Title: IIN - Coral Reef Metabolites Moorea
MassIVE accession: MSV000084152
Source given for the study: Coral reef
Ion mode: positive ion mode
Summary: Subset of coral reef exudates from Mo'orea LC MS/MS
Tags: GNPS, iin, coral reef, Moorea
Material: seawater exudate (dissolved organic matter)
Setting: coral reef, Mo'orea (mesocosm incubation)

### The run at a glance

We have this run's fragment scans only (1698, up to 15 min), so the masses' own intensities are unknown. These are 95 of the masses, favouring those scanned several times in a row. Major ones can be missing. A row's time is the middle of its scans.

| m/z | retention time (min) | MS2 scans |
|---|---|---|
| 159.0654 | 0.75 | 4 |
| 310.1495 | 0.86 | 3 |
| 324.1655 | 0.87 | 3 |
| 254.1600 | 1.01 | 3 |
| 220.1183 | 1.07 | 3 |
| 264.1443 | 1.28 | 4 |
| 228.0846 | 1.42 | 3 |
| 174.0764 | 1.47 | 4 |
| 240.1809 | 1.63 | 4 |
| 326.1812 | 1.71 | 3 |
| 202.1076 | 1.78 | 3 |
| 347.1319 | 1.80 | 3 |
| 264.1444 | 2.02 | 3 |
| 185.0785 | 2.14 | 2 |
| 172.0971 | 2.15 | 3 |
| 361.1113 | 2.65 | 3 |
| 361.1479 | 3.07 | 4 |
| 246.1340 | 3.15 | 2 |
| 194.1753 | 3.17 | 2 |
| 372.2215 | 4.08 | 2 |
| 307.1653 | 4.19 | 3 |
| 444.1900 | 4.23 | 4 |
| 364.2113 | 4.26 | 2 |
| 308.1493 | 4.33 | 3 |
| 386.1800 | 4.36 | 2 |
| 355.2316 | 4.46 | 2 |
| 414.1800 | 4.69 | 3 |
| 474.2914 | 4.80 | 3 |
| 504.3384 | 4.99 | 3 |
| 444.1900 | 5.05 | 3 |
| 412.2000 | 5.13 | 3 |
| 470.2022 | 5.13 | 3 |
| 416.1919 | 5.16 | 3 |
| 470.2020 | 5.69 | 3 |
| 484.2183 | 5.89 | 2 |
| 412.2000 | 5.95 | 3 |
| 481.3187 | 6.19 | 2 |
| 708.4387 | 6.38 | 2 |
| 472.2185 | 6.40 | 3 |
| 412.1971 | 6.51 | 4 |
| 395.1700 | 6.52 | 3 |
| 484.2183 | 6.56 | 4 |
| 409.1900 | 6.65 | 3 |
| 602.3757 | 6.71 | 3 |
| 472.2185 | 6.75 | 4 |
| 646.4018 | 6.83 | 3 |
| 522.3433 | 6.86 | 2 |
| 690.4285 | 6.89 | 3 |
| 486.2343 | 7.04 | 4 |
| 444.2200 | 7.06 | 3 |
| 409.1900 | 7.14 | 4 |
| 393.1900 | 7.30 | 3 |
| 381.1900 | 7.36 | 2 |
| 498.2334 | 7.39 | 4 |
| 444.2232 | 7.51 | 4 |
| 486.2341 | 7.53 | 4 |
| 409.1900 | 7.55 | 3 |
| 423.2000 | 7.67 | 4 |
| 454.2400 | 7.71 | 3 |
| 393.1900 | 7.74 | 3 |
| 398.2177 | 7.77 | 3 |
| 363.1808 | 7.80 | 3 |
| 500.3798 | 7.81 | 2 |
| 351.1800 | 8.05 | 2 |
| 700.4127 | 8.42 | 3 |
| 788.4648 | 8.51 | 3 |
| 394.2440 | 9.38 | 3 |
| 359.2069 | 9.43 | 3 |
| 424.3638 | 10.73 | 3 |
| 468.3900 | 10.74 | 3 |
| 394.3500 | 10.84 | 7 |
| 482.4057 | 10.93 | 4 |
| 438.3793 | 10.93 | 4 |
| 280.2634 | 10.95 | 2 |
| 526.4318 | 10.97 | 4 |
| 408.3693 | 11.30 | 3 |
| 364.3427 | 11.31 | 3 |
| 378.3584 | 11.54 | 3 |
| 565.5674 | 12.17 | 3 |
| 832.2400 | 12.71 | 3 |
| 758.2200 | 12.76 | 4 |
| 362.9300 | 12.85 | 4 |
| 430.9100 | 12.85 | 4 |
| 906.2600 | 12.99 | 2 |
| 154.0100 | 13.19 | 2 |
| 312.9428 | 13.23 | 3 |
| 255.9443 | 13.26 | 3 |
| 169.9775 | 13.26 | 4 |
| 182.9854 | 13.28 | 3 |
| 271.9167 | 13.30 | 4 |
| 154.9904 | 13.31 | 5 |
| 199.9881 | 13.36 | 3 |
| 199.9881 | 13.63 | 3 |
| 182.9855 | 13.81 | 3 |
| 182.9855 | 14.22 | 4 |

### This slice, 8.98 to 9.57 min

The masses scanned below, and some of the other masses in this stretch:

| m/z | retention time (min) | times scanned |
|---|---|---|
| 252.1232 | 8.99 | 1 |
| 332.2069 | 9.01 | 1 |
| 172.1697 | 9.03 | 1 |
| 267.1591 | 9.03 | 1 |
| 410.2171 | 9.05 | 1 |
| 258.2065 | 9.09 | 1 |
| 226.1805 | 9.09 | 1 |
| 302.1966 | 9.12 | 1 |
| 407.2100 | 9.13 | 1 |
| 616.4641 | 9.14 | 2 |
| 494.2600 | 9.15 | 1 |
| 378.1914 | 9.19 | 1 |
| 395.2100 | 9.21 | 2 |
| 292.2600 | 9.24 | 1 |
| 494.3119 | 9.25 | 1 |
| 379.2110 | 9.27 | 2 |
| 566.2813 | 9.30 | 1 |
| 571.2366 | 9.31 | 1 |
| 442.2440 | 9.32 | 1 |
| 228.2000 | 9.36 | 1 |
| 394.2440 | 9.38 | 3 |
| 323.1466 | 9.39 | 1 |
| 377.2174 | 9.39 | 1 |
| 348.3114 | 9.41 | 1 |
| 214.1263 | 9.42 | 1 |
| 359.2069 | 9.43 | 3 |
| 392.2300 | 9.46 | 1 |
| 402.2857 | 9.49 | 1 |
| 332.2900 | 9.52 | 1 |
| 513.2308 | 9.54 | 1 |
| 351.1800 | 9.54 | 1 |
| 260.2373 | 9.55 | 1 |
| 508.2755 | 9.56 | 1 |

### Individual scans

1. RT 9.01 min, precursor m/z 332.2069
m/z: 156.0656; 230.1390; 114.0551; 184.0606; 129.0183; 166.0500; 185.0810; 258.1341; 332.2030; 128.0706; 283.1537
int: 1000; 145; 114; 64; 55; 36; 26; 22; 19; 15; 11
C16H30NO6+; most likely C16H29NO6 as [M+H]+. No structure assigned. Confidence 0.98.

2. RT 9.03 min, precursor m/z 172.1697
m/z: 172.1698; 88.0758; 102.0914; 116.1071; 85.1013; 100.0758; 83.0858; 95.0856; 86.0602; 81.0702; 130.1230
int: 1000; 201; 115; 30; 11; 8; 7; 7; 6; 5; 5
C10H22NO+; most likely C10H21NO as [M+H]+. No structure assigned. Confidence 1.00.
Ranked candidates for C10H21NO [M+H]+:
  0.20 Decanamide, CCCCCCCCCC(N)=O
  0.80 not listed

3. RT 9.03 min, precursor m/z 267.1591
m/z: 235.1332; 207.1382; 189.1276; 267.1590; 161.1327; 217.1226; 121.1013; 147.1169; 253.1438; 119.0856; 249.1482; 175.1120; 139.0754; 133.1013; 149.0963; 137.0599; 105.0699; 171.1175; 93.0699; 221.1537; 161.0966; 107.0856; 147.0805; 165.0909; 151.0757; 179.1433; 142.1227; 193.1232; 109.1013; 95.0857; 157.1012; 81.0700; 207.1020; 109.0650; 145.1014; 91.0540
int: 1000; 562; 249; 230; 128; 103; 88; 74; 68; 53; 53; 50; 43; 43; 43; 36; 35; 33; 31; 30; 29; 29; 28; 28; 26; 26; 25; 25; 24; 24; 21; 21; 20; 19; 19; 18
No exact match. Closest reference: Methyl jasmonate, CCC=CCC1C(=O)CCC1CC(=O)OC ([M+H]+ 225.1485), shifted by +42.0106 (+C2H2O). So [M+H]+ of C15H22O4. The scaffold is a hypothesis.

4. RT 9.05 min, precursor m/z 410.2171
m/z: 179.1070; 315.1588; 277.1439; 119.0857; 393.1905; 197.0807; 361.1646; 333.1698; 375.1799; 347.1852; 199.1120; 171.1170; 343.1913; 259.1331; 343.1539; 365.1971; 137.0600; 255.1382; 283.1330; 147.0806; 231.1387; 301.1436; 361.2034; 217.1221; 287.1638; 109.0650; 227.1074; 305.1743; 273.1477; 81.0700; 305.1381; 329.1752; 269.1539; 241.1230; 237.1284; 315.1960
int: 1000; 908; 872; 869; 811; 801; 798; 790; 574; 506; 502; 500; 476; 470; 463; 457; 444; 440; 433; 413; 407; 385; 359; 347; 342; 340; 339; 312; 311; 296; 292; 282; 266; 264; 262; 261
C21H32NO7+; most likely C21H28O7 as [M+NH4]+. No structure assigned. Confidence 0.97.

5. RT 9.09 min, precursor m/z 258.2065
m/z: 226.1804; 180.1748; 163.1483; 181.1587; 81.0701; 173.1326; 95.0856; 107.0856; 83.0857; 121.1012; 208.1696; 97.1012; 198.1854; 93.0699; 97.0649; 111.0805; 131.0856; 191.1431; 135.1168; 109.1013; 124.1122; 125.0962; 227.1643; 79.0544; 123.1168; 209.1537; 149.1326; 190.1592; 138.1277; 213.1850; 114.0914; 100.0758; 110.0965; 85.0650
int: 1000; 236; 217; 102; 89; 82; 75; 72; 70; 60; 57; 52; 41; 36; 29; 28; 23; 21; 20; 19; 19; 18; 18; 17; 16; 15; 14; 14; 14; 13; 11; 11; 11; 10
Ion formula C14H28NO3+; adduct and structure open. Confidence 1.00. Class: Fatty Acyls.

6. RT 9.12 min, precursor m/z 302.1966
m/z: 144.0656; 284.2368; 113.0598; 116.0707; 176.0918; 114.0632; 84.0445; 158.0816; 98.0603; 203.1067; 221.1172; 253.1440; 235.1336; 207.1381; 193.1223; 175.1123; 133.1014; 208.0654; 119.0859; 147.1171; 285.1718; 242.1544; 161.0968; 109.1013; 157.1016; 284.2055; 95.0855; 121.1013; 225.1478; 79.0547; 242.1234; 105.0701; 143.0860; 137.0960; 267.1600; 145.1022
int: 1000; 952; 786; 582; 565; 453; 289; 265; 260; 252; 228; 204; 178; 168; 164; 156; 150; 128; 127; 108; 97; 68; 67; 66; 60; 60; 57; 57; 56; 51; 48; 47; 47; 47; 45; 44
Low-mass fragments fit 158.0816 C7H12NO3+, 144.0656 C6H10NO3+, 116.0707 C5H10NO2+, 113.0598 C6H9O2+, 84.0445 C4H6NO+.

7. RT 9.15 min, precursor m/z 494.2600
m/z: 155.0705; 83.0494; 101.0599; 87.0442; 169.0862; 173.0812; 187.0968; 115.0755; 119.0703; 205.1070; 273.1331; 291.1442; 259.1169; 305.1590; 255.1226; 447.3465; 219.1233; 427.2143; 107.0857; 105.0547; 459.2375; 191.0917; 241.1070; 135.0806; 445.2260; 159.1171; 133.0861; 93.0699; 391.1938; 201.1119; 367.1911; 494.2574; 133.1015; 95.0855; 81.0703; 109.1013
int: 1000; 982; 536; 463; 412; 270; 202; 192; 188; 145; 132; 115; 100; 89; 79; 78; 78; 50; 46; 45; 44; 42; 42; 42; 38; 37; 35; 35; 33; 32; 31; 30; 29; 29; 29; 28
C22H40NO11+; most likely C22H36O11 as [M+NH4]+. No structure assigned. Confidence 0.99. Class: Carboxylic acids and derivatives.

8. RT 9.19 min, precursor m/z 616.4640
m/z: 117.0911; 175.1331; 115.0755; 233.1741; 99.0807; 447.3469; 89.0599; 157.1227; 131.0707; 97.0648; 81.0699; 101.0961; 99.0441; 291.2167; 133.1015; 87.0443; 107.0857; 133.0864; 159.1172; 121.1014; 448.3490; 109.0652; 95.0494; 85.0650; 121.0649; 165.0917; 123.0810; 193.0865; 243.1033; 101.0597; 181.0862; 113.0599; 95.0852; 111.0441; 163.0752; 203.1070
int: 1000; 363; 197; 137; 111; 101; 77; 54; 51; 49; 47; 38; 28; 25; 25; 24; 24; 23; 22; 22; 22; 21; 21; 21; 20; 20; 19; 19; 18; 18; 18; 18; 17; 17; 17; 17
PPG (10), CC(O)COC(C)COC(C)COC(C)COC(C)COC(C)COC(C)COC(C)COC(C)COC(C)CO or a close isomer (C30H62O11, [M+NH4]+). Confidence 0.91. Class: Organooxygen compounds.
Ranked candidates for C30H62O11 [M+NH4]+:
  0.46 PPG (10), CC(O)COC(C)COC(C)COC(C)COC(C)COC(C)COC(C)COC(C)COC(C)COC(C)CO
  0.10 CC(O)COC(C)COC(C)COC(C)COC(C)COCC(C)OCC(C)OCC(C)OCC(C)OCC(C)O
  0.44 not listed

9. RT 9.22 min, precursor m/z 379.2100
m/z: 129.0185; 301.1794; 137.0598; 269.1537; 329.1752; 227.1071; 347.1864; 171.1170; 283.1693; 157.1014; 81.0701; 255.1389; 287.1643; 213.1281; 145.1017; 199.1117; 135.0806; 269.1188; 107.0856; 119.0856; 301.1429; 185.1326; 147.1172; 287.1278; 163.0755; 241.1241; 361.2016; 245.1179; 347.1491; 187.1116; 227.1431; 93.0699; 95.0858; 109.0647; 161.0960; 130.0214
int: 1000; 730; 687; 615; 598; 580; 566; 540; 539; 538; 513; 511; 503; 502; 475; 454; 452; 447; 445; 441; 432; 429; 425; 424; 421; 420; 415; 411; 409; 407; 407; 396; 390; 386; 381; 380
C21H31O6+; most likely C21H30O6 as [M+H]+. No structure assigned. A better scan would help confirm this. Confidence 0.74.

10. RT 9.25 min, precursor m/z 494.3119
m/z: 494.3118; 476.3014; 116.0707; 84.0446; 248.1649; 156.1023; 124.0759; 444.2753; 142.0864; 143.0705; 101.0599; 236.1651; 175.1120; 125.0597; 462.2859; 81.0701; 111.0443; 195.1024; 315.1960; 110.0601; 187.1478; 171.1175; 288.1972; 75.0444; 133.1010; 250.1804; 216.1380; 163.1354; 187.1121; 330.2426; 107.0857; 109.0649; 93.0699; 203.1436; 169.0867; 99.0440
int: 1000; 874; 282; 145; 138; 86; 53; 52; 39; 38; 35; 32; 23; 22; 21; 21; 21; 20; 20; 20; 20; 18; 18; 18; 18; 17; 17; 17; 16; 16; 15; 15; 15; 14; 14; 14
Ion formula C27H44NO7+; adduct and structure open. Confidence 1.00.

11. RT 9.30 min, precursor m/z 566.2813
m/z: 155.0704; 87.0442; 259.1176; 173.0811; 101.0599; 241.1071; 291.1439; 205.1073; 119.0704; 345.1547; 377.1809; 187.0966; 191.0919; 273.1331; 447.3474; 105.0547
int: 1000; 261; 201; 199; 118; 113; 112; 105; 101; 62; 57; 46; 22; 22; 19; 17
C25H44NO13+; most likely C25H40O13 as [M+NH4]+. No structure assigned. Confidence 0.99. Class: Carboxylic acids and derivatives.
Ranked candidates for C25H40O13 [M+NH4]+:
  0.16 COC(=O)CC(C)OC(=O)CC(C)OC(=O)CC(C)OC(=O)CC(C)OC(=O)CC(C)OC(=O)CC(C)O (in silico)
  0.84 not listed

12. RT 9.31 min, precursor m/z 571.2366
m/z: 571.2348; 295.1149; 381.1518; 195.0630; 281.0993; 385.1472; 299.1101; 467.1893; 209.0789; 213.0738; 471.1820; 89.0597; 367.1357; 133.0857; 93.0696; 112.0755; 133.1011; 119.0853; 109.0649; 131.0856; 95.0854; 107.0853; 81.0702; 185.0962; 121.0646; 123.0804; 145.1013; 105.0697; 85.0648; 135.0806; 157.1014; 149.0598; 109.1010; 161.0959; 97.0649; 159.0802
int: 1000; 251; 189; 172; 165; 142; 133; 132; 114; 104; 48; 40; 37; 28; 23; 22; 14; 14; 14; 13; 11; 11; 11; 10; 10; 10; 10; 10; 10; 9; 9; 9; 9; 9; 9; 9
Comes out with scan 11, and together they fit one molecule, C25H40O13, as [M+NH4]+ there and [M+Na]+ here. That would make the ion C25H40NaO13+.
Ranked candidates for C25H40O13 [M+Na]+:
  0.07 CCC(O)C(=O)OC(CC)C(=O)OC(CC)C(=O)OC(CC)C(=O)OC(CC)C(=O)OC(CC)C(=O)OC
  0.06 COC(=O)CC(C)OC(=O)CC(C)OC(=O)CC(C)OC(=O)CC(C)OC(=O)CC(C)OC(=O)CC(C)O (in silico)
  0.87 not listed

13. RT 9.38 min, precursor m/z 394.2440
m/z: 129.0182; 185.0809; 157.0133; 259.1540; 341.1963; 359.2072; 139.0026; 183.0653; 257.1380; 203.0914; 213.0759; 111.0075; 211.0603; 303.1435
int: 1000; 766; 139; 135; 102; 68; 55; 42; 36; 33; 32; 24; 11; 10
C18H36NO8+; most likely C18H32O8 as [M+NH4]+. No structure assigned. Confidence 1.00. Class: Carboxylic acids and derivatives.

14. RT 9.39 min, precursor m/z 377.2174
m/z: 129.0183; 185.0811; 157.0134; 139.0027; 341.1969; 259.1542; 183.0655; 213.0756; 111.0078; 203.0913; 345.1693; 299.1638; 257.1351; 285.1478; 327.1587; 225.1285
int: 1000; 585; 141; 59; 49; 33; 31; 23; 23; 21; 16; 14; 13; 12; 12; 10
Comes out with scan 13, and the two masses fit one molecule, C18H32O8, as [M+NH4]+ there and [M+H]+ here. That would make the ion C18H33O8+.

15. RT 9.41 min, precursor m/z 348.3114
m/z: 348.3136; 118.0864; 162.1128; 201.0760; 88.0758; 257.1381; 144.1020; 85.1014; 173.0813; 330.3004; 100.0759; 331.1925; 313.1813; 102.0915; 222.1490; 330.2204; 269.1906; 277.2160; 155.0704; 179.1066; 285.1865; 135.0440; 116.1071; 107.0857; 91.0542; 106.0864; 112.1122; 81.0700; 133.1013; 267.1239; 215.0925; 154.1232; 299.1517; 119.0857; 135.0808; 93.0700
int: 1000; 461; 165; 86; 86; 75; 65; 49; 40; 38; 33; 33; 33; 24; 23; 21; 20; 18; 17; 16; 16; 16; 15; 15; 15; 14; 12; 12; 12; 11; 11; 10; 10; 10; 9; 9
Formula candidates: C19H42NO4+ 0.85. Low-mass fragments fit 162.1128 C7H16NO3+, 144.1020 C7H14NO2+, 118.0864 C5H12NO2+, 88.0758 C4H10NO+, 85.1014 C6H13+.

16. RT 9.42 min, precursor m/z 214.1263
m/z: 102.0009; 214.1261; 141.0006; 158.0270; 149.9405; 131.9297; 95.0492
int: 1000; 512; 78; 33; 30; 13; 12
C11H19NOS, seen as [M+H]+; assigned to Octhilinone, CCCCCCCCn1sccc1=O. Confidence 0.93.
Ranked candidates for C11H19NOS [M+H]+:
  0.93 Octhilinone, CCCCCCCCn1sccc1=O
  0.03 2-octoxy-1,3-thiazole, CCCCCCCCOc1nccs1
  0.04 not listed

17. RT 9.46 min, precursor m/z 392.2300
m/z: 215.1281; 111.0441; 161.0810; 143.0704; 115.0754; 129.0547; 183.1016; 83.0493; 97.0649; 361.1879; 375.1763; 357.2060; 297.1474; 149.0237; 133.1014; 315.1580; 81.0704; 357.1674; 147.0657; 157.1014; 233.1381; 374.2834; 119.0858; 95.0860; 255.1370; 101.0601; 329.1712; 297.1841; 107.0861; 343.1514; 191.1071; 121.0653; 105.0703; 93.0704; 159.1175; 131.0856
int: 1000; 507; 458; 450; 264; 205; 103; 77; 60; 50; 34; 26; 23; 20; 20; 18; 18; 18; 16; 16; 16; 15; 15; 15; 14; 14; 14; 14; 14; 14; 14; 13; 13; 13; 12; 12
C18H34NO8+; most likely C18H30O8 as [M+NH4]+. No structure assigned. Confidence 0.99.
Ranked candidates for C18H30O8 [M+NH4]+:
  0.31 COC(=O)CCCCC(=O)OCCCCOC(=O)CCCCC(=O)OC
  0.69 not listed

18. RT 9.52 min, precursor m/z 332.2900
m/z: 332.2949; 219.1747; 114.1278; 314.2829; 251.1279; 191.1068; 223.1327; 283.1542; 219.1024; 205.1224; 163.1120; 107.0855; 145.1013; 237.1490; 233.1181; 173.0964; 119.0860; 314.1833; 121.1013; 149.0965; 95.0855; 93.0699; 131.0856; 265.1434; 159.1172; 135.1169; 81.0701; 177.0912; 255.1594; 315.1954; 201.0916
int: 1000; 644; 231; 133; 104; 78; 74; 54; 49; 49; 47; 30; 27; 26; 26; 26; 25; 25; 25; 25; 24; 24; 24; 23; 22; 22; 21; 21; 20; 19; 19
Low-mass fragments fit 114.1278 C7H16N+.

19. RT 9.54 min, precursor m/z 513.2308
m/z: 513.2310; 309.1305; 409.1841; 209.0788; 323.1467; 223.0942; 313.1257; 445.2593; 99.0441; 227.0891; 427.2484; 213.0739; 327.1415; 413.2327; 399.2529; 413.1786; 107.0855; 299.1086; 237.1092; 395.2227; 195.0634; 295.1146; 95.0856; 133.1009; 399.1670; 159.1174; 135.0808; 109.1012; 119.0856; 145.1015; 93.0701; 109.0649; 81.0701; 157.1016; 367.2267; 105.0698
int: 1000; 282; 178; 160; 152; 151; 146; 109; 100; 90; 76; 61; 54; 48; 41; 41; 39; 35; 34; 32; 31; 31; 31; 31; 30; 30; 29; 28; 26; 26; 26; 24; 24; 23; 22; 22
C23H38NaO11+; most likely C23H38O11 as [M+Na]+. No structure assigned. Confidence 0.90.

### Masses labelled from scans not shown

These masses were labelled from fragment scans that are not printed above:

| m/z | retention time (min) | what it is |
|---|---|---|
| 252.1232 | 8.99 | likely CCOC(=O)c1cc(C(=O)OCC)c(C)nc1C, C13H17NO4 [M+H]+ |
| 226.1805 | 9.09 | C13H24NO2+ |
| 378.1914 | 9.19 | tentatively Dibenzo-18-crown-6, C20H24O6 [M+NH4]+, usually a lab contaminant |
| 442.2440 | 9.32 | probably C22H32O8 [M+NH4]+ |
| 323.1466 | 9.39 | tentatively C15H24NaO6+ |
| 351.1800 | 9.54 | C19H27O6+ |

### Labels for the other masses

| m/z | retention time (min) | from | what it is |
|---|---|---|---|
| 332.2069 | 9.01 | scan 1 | probably C16H29NO6 [M+H]+ |
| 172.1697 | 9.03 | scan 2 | probably C10H21NO [M+H]+ |
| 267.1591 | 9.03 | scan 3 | probably C15H22O4 [M+H]+ |
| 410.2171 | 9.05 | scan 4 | probably C21H28O7 [M+NH4]+ |
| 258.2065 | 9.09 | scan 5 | C14H28NO3+ |
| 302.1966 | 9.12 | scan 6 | unassigned |
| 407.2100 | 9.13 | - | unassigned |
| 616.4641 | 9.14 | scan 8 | PPG (10) or an isomer, C30H62O11 [M+NH4]+, usually a lab contaminant |
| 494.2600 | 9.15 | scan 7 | probably C22H36O11 [M+NH4]+ |
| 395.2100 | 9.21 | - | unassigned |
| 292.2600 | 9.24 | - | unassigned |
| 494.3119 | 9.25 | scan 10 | C27H44NO7+ |
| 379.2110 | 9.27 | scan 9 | probably C21H30O6 [M+H]+ |
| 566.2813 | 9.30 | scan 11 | probably C25H40O13 [M+NH4]+ |
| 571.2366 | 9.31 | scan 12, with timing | probably [M+Na]+ of the molecule that gives 566.2813 (C25H40O13) |
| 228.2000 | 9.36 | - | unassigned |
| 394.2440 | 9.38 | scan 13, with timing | probably [M+NH4]+ of the molecule that gives 377.2174 (C18H32O8) |
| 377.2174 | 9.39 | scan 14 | probably C18H32O8 [M+H]+ |
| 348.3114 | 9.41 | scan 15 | unassigned |
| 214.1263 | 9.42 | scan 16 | Octhilinone, C11H19NOS [M+H]+, usually a lab contaminant |
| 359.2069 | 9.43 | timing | probably [M+H-H2O]+ of the molecule that gives 377.2174 (C18H32O8) |
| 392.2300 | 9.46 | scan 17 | probably C18H30O8 [M+NH4]+ |
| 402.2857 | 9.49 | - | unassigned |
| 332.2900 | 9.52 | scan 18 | unassigned |
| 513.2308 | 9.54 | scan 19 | probably C23H38O11 [M+Na]+ |
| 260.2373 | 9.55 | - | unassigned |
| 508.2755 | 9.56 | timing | probably [M+NH4]+ of the molecule that gives 513.2308 (C23H38O11) |

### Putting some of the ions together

- At 9.30 min, 2 masses probably come from one molecule, C25H40O13: 566.2813 [M+NH4]+ and 571.2366 [M+Na]+.
- At 9.39 min, 3 masses probably come from one molecule, C18H32O8: 377.2174 [M+H]+, 394.2440 [M+NH4]+ and 359.2069 [M+H-H2O]+.
- At 9.54 min, 2 masses probably come from one molecule, C23H38O11: 513.2308 [M+Na]+ and 508.2755 [M+NH4]+.